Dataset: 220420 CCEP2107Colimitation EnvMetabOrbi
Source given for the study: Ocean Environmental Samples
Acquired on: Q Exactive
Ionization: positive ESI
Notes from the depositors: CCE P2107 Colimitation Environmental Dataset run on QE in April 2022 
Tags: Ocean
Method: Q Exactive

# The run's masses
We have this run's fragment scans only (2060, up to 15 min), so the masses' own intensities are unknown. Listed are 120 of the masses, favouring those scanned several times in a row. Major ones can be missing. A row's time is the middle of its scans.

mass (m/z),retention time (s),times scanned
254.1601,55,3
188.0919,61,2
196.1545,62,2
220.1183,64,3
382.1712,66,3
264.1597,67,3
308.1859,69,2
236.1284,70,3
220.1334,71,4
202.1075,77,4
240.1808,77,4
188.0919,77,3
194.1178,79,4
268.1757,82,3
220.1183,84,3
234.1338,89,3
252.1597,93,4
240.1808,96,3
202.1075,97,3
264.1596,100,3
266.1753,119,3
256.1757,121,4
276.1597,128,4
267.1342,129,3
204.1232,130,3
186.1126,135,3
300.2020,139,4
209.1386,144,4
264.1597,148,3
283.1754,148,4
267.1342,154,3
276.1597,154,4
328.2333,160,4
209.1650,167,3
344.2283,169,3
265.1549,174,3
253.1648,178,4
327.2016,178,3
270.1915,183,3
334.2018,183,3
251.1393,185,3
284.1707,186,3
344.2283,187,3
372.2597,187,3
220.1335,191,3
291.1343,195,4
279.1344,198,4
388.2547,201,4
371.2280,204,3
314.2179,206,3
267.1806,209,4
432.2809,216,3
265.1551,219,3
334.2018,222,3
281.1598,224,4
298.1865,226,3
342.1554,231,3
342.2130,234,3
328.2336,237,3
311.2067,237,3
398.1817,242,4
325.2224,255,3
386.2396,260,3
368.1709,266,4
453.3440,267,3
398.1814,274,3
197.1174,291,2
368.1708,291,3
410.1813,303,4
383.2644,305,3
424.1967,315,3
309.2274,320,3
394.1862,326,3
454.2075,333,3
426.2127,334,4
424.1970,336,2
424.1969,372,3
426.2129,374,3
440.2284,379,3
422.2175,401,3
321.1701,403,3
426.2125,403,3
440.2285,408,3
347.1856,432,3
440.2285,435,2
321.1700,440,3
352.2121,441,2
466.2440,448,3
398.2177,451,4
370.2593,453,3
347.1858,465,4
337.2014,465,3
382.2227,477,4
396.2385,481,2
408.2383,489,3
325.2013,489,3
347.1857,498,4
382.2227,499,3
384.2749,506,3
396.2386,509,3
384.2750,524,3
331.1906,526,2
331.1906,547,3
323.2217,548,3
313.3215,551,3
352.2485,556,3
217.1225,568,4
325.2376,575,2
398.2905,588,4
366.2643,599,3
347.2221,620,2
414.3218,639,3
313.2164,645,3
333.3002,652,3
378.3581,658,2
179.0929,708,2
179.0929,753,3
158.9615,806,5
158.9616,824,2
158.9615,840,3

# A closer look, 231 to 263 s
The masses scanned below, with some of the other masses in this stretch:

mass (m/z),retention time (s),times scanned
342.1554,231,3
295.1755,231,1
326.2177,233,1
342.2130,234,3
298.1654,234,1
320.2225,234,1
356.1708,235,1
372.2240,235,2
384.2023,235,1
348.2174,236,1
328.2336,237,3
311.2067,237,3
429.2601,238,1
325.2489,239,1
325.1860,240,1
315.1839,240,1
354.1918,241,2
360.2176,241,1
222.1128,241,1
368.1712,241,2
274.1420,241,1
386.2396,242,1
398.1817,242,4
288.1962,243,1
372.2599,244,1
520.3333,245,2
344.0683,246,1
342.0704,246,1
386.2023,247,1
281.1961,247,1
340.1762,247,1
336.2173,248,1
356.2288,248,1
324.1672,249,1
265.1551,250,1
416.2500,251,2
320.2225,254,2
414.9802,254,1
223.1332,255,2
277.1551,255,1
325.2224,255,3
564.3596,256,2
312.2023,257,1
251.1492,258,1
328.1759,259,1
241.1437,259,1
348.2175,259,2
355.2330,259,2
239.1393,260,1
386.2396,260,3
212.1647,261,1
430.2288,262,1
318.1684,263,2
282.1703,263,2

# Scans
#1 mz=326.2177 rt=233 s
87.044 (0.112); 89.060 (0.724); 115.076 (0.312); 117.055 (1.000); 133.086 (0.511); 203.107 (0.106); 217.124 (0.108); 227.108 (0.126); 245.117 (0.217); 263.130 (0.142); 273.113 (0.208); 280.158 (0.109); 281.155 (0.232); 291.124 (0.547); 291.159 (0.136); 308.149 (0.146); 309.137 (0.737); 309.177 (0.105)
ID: Ion formula probably C14H32NO7+. A better scan would help confirm this.

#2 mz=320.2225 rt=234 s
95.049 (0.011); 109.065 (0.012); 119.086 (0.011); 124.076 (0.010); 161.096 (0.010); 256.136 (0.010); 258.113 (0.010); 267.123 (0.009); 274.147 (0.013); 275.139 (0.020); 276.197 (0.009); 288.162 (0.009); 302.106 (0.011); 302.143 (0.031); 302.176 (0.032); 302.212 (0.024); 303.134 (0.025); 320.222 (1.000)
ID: Ion formula probably C19H30NO3+.
Fragment ions:
95.049 C6H7O+
109.065 C7H9O+
119.086 C9H11+
124.076 C7H10NO+ (C12H20O2 lost)
161.096 C11H13O+ (C8H17NO2 lost)
276.197 C17H26NO2+ (C2H4O lost)
302.212 C19H28NO2+ (H2O lost)
320.222 precursor
Ranked candidates for C19H26O3 [M+NH4]+:
17% 4-Androsten-11beta-ol-3,17-dione, CC12CC(O)C3C(CCC4=CC(=O)CCC43C)C1CCC2=O
83% something else

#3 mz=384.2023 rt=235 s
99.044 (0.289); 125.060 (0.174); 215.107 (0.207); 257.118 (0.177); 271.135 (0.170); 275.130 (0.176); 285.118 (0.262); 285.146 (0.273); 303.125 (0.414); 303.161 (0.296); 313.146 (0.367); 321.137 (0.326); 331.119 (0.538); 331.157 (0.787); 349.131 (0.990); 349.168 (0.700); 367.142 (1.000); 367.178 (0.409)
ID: Fragments with one fitting formula: 125.060 C7H9O2+, 99.044 C5H7O2+.

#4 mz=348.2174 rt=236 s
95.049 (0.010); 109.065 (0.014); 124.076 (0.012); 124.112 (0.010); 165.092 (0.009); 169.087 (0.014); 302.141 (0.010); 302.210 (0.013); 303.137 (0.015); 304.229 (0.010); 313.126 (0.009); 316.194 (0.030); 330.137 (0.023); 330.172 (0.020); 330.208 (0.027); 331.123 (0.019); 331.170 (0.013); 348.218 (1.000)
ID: Ion formula probably C20H30NO4+.
Fragment ions:
95.049 C6H7O+
109.065 C7H9O+
124.076 C7H10NO+
124.112 C8H14N+
165.092 C10H13O2+ (C10H17NO2 lost)
169.087 C9H13O3+ (C11H17NO lost)
348.218 precursor

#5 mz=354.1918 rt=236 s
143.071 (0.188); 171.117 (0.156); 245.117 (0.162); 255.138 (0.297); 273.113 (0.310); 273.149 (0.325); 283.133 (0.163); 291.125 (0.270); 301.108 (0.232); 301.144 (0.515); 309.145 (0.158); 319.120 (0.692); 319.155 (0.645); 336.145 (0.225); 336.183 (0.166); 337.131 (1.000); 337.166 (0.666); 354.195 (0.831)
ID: Neutral losses: NH3 to 337.166, H2O + NH3 to 319.155. Fragments with one fitting formula: 171.117 C13H15+, 143.071 C7H11O3+.

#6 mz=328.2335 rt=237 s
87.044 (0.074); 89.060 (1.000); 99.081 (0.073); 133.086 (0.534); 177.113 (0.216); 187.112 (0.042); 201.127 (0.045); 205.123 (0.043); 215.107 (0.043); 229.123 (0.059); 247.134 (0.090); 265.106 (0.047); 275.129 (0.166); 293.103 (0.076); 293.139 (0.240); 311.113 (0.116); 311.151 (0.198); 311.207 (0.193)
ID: Ion C14H34NO7+, likely [M+NH4]+ of C14H30O7; structure open. A better scan would help confirm this.
Fragment ions:
87.044 C4H7O2+
89.060 C4H9O2+
99.081 C6H11O+
133.086 C6H13O3+
177.113 C8H17O4+
311.207 C14H31O7+ (NH3 lost)
Ranked candidates for C14H30O7 [M+NH4]+:
9% OCCCOCCOCCOCCOCCOCCCO
5% OCCCOCCCOCCOCCOCCOCCO (in silico)
4% CC(O)COC(C)COCCOCCOCCOCCO (in silico)
82% something else

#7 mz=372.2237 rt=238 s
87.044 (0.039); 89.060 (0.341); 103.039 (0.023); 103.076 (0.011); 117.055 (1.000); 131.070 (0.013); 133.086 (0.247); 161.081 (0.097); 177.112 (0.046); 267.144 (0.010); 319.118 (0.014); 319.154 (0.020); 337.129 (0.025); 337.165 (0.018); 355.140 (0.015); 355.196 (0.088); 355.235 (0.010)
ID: Likely COC(=O)COCCOCCOCCOCCOCCOCCO (C15H30O9, [M+NH4]+).
Fragment ions:
89.060 C4H9O2+ (piece *CCOCCO)
117.055 C5H9O3+
133.086 C6H13O3+ (piece *CCOCCOCCO)
161.081 C7H13O4+
177.112 C8H17O4+ (piece *CCOCCOCCOCCO)
355.196 C15H31O9+ (NH3 lost)
Ranked candidates for C15H30O9 [M+NH4]+:
73% COC(=O)COCCOCCOCCOCCOCCOCCO
5% O=C(O)CCOCCOCCOCCOCCOCCOCCO
22% something else

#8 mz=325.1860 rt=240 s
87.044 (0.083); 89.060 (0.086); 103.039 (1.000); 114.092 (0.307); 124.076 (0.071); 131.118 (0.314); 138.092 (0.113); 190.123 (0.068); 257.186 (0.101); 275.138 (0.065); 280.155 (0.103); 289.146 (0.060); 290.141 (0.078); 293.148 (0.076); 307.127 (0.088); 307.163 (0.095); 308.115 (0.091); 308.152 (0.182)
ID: The ion is C14H29O8+. A better scan would help confirm this.

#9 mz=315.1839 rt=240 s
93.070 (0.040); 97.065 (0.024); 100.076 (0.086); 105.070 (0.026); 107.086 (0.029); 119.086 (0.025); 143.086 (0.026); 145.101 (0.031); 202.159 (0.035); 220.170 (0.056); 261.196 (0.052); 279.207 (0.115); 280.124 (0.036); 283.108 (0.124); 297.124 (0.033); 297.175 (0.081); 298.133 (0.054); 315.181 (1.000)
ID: Neutral losses: HCl to 279.207. Fragments with one fitting formula: 145.101 C11H13+, 143.086 C11H11+, 119.086 C9H11+, 107.086 C8H11+, 105.070 C8H9+, 100.076 C5H10NO+, 97.065 C6H9O+, 93.070 C7H9+.

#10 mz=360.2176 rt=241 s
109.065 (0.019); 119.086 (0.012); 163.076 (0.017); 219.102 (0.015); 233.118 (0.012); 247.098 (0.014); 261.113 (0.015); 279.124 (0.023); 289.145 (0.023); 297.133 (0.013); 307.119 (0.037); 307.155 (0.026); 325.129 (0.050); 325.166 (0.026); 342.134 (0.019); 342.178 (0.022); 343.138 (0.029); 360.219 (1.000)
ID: Fragments with one fitting formula: 119.086 C9H11+, 109.065 C7H9O+.

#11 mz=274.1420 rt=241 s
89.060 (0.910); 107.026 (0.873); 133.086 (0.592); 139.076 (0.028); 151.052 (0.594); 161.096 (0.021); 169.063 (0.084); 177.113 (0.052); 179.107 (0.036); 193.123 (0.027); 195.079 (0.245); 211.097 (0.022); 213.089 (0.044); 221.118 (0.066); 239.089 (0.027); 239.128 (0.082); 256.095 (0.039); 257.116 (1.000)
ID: Likely 2-[2-[2-[2-(2-chloroethoxy)ethoxy]ethoxy]ethoxy]ethanol, OCCOCCOCCOCCOCCCl (C10H21ClO5, [M+NH4]+).
Fragment ions:
89.060 C4H9O2+ (piece *CCOCCO)
107.026 C4H8ClO+ (piece *CCOCCCl)
133.086 C6H13O3+ (piece *CCOCCOCCO)
169.063 C6H14ClO3+ (piece *OCCOCCOCCCl)
177.113 C8H17O4+ (piece *CCOCCOCCOCCO)
195.079 C8H16ClO3+ (piece *CCOCCOCCOCCCl)
213.089 C8H18ClO4+ (piece *OCCOCCOCCOCCCl)
257.116 C10H22ClO5+ (NH3 lost)
Ranked candidates for C10H21ClO5 [M+NH4]+:
72% 2-[2-[2-[2-(2-chloroethoxy)ethoxy]ethoxy]ethoxy]ethanol, OCCOCCOCCOCCOCCCl
28% something else

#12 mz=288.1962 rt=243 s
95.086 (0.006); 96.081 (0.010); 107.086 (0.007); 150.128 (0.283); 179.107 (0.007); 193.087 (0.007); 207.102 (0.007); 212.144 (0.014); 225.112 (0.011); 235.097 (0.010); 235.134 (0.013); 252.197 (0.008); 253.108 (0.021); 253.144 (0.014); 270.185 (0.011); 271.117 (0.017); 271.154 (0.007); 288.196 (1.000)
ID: The ion is C18H26NO2+.
Fragment ions:
150.128 C10H16N+ (C8H10O2 lost)
212.144 C15H18N+ (C3H8O2 lost)
288.196 precursor

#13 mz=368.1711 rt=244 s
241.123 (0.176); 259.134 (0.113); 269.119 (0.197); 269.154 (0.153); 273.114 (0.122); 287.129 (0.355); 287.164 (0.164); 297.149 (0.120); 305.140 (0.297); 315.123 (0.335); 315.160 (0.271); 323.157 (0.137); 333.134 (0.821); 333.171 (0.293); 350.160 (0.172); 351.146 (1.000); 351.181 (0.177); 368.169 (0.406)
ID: Ion C18H26NO7+, likely [M+NH4]+ of C18H22O7; structure open.

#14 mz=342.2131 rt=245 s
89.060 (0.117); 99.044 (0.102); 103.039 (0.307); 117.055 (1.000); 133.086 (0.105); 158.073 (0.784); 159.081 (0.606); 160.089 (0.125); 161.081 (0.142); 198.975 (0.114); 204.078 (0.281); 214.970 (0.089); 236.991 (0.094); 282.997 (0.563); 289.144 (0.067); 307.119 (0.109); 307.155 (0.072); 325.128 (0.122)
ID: Ion formula probably C14H32NO8+.
Fragment ions:
89.060 C4H9O2+
99.044 C5H7O2+
103.039 C4H7O3+
117.055 C5H9O3+
133.086 C6H13O3+
158.073 C11H10O+•
159.081 C11H11O+
160.089 C11H12O+•
161.081 C7H13O4+

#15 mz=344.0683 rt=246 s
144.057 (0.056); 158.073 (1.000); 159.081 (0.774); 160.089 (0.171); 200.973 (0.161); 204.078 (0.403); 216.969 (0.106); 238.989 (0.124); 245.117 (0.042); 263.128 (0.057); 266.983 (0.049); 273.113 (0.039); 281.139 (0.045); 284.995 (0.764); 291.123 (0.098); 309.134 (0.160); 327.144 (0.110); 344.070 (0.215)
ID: Likely calcium adduct ion: CaC9H22NO8S+.

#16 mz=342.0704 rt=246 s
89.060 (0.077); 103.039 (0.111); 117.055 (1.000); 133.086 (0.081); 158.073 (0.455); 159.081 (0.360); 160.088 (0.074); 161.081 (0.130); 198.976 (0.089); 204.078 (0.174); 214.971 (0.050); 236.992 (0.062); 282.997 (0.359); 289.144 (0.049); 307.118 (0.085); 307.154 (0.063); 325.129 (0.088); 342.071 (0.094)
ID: Ion formula probably C15H21BrNO3+.
Fragment ions:
103.039 C4H7O3+
117.055 C5H9O3+
158.073 C11H10O+•
159.081 C11H11O+ (C4H10BrNO2 lost)
198.976 C8H8BrO+ (C7H13NO2 lost)
204.078 C12H12O3+•
214.971 C8H8BrO2+ (C7H13NO lost)
236.992 C11H10BrO+ (C4H11NO2 lost)
282.997 C12H12BrO3+ (C3H9N lost)
342.071 precursor

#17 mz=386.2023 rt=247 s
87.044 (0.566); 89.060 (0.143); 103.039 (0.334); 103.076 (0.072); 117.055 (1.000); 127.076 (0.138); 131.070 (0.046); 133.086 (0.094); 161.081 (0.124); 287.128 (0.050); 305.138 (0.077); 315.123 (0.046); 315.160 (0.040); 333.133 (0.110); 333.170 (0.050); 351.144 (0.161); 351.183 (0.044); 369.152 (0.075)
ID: [M+NH4]+ of C15H28O10; a weak lead is COC(=O)COCCOCCOCCOCCOCCOCC(=O)O or something close to it.
Fragment ions:
87.044 C4H7O2+
89.060 C4H9O2+
103.039 C4H7O3+
103.076 C5H11O2+
117.055 C5H9O3+
127.076 C7H11O2+
131.070 C6H11O3+
133.086 C6H13O3+
161.081 C7H13O4+
Ranked candidates for C15H28O10 [M+NH4]+:
25% COC(=O)COCCOCCOCCOCCOCCOCC(=O)O
75% something else

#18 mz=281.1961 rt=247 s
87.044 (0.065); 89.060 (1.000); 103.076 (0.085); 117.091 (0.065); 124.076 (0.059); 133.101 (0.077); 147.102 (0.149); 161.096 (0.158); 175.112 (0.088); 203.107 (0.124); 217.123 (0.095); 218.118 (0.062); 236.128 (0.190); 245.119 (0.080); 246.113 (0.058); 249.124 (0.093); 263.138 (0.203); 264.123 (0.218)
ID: Ion C13H29O6+, likely [M+H]+ of C13H28O6; structure open.
Fragment ions:
87.044 C4H7O2+
89.060 C4H9O2+ (C9H20O4 lost)
103.076 C5H11O2+ (C8H18O4 lost)
117.091 C6H13O2+ (C7H16O4 lost)
133.101 C10H13+
147.102 C7H15O3+ (C6H14O3 lost)

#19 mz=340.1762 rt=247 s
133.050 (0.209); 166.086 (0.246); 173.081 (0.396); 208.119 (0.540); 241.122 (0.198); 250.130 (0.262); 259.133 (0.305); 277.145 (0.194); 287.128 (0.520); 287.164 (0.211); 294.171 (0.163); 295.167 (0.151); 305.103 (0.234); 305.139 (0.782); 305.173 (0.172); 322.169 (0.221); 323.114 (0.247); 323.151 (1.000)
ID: The ion is C17H26NO6+.
Fragment ions:
133.050 C5H9O4+
166.086 C9H12NO2+ (C8H14O4 lost)
173.081 C8H13O4+ (C9H13NO2 lost)
241.122 C16H17O2+
250.130 C10H20NO6+ (C7H6 lost)
259.133 C16H19O3+
287.128 C17H19O4+ (2 H2O + NH3 lost)
294.171 C16H24NO4+ (CH2O2 lost)
305.139 C17H21O5+ (H2O + NH3 lost)

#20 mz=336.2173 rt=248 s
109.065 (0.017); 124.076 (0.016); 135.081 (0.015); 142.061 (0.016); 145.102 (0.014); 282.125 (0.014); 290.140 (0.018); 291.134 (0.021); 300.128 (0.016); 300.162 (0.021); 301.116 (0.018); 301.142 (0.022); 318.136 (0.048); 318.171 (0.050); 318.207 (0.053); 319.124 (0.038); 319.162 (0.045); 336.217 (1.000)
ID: Ion formula probably C19H30NO4+.

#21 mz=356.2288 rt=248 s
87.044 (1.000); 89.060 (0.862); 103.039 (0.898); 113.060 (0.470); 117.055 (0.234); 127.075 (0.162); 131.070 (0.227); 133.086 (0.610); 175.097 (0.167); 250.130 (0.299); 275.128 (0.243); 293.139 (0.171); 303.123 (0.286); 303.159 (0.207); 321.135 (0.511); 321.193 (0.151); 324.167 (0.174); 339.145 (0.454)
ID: Formula candidates: C15H34NO8+, score 0.14. Fragments with one fitting formula: 133.086 C6H13O3+, 131.070 C6H11O3+, 127.075 C7H11O2+, 117.055 C5H9O3+, 113.060 C6H9O2+, 103.039 C4H7O3+, 89.060 C4H9O2+, 87.044 C4H7O2+.

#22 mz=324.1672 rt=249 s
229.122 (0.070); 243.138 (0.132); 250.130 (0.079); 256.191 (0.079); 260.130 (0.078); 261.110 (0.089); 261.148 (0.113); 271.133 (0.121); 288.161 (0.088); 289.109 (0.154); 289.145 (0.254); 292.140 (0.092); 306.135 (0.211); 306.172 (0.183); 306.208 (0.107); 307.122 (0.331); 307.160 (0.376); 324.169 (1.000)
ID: Neutral losses: CH4O to 292.140.

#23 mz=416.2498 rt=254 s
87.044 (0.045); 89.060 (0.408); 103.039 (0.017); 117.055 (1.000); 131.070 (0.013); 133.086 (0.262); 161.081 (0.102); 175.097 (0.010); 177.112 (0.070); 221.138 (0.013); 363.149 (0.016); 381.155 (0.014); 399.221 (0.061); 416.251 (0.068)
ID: [M+NH4]+ of C17H34O10; a weak lead is COC(=O)COCCOCCOCCOCCOCCOCCOCCO or something close to it.
Fragment ions:
87.044 C4H7O2+
89.060 C4H9O2+
117.055 C5H9O3+
133.086 C6H13O3+
161.081 C7H13O4+
177.112 C8H17O4+
416.251 precursor
Ranked candidates for C17H34O10 [M+NH4]+:
38% COC(=O)COCCOCCOCCOCCOCCOCCOCCO
62% something else

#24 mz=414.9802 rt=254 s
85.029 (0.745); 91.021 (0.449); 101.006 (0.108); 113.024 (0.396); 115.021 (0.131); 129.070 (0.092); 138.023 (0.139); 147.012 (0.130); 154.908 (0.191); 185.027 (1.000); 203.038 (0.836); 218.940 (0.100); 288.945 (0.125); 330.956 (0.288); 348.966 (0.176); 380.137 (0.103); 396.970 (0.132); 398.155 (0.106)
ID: Neutral losses: H2O to 396.970. Fragments with one fitting formula: 129.070 C10H9+, 113.024 C5H5O3+, 85.029 C4H5O2+.

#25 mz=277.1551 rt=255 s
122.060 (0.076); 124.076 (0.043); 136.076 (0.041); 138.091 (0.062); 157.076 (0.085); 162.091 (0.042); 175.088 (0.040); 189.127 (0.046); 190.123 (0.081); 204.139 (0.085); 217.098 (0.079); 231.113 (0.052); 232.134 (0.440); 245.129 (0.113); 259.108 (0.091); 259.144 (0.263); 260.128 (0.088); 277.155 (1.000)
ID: Ion C15H21N2O3+, likely [M+H]+ of C15H20N2O3; structure open. A better scan would help confirm this.
Fragment ions:
122.060 C7H8NO+ (C8H13NO2 lost)
124.076 C7H10NO+ (C8H11NO2 lost)
136.076 C8H10NO+ (C7H11NO2 lost)
138.091 C8H12NO+ (C7H9NO2 lost)
157.076 C10H9N2+ (C5H12O3 lost)
162.091 C10H12NO+ (C5H9NO2 lost)
175.088 C10H11N2O+ (C5H10O2 lost)
189.127 C13H17O+ (C2H4N2O2 lost)
190.123 C12H16NO+ (C3H5NO2 lost)
204.139 C13H18NO+ (C2H3NO2 lost)
217.098 C12H13N2O2+ (C3H8O lost)
231.113 C13H15N2O2+ (C2H6O lost)
232.134 C14H18NO2+ (CH3NO lost)
245.129 C14H17N2O2+ (CH4O lost)
259.144 C15H19N2O2+ (H2O lost)
260.128 C15H18NO3+ (NH3 lost)
277.155 precursor

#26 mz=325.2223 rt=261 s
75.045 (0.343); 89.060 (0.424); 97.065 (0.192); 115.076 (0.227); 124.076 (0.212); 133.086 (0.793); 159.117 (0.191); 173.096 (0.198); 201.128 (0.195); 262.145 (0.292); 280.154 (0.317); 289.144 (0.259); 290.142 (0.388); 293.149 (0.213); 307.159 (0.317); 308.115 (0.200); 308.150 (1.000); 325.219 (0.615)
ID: Fragments with one fitting formula: 133.086 C6H13O3+, 124.076 C7H10NO+, 115.076 C6H11O2+, 97.065 C6H9O+, 89.060 C4H9O2+, 75.045 C3H7O2+.

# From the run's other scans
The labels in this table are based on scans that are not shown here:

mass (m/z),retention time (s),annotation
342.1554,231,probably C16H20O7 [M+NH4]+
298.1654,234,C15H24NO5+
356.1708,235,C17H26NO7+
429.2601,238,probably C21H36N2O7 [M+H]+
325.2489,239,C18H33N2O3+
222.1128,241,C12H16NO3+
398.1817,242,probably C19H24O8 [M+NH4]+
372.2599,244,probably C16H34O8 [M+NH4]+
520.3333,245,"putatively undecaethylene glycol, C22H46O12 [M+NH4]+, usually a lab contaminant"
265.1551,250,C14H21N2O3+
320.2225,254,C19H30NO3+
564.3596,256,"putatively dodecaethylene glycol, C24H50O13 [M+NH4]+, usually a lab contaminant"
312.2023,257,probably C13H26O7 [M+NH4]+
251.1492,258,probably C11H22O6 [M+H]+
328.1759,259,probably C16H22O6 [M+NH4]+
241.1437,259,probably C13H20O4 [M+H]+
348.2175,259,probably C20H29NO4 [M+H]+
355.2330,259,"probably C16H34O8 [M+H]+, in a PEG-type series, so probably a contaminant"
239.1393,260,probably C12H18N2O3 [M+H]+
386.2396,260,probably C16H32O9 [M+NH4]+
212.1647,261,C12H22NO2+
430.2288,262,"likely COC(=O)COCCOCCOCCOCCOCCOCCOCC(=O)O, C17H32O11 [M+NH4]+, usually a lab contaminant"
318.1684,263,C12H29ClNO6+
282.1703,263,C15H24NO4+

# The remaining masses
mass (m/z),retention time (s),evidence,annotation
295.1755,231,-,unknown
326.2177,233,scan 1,tentatively C14H32NO7+
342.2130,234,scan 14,tentatively C14H32NO8+
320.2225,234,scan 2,tentatively C19H30NO3+
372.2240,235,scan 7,"likely COC(=O)COCCOCCOCCOCCOCCOCCO, C15H30O9 [M+NH4]+, usually a lab contaminant"
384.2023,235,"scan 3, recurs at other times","unknown (perhaps background, or a peak's tail)"
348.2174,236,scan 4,tentatively C20H30NO4+
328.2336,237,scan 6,probably C14H30O7 [M+NH4]+
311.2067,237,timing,probably [M+H]+ of the molecule that gives 328.2336 (C14H30O7)
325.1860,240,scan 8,probably C14H29O8+
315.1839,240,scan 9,unknown
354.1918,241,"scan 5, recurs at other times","unknown (perhaps background, or a peak's tail)"
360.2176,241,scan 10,unknown
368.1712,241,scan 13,probably C18H22O7 [M+NH4]+
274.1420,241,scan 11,"likely 2-[2-[2-[2-(2-chloroethoxy)ethoxy]ethoxy]ethoxy]ethanol, C10H21ClO5 [M+NH4]+, usually a lab contaminant"
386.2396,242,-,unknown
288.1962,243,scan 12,C18H26NO2+
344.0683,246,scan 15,probably a calcium adduct ion
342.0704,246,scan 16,tentatively C15H21BrNO3+
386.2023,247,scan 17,"tentatively COC(=O)COCCOCCOCCOCCOCCOCC(=O)O or an isomer, C15H28O10 [M+NH4]+, usually a lab contaminant"
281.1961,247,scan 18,probably C13H28O6 [M+H]+
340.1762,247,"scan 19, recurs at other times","C17H26NO6+ (perhaps background, or a peak's tail)"
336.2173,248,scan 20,tentatively C19H30NO4+
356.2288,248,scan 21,unknown
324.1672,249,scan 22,unknown
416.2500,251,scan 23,"tentatively COC(=O)COCCOCCOCCOCCOCCOCCOCCO or an isomer, C17H34O10 [M+NH4]+, usually a lab contaminant"
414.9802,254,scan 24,unknown
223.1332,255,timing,probably [M+H-H2O]+ of the molecule that gives 241.1437 (C13H20O4)
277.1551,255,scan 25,probably C15H20N2O3 [M+H]+
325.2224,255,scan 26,unknown

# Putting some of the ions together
- At 237 s, 2 masses probably come from one molecule, C14H30O7: 328.2336 [M+NH4]+ and 311.2067 [M+H]+.
- At 259 s, 2 masses probably come from one molecule, C13H20O4: 241.1437 [M+H]+ and 223.1332 [M+H-H2O]+.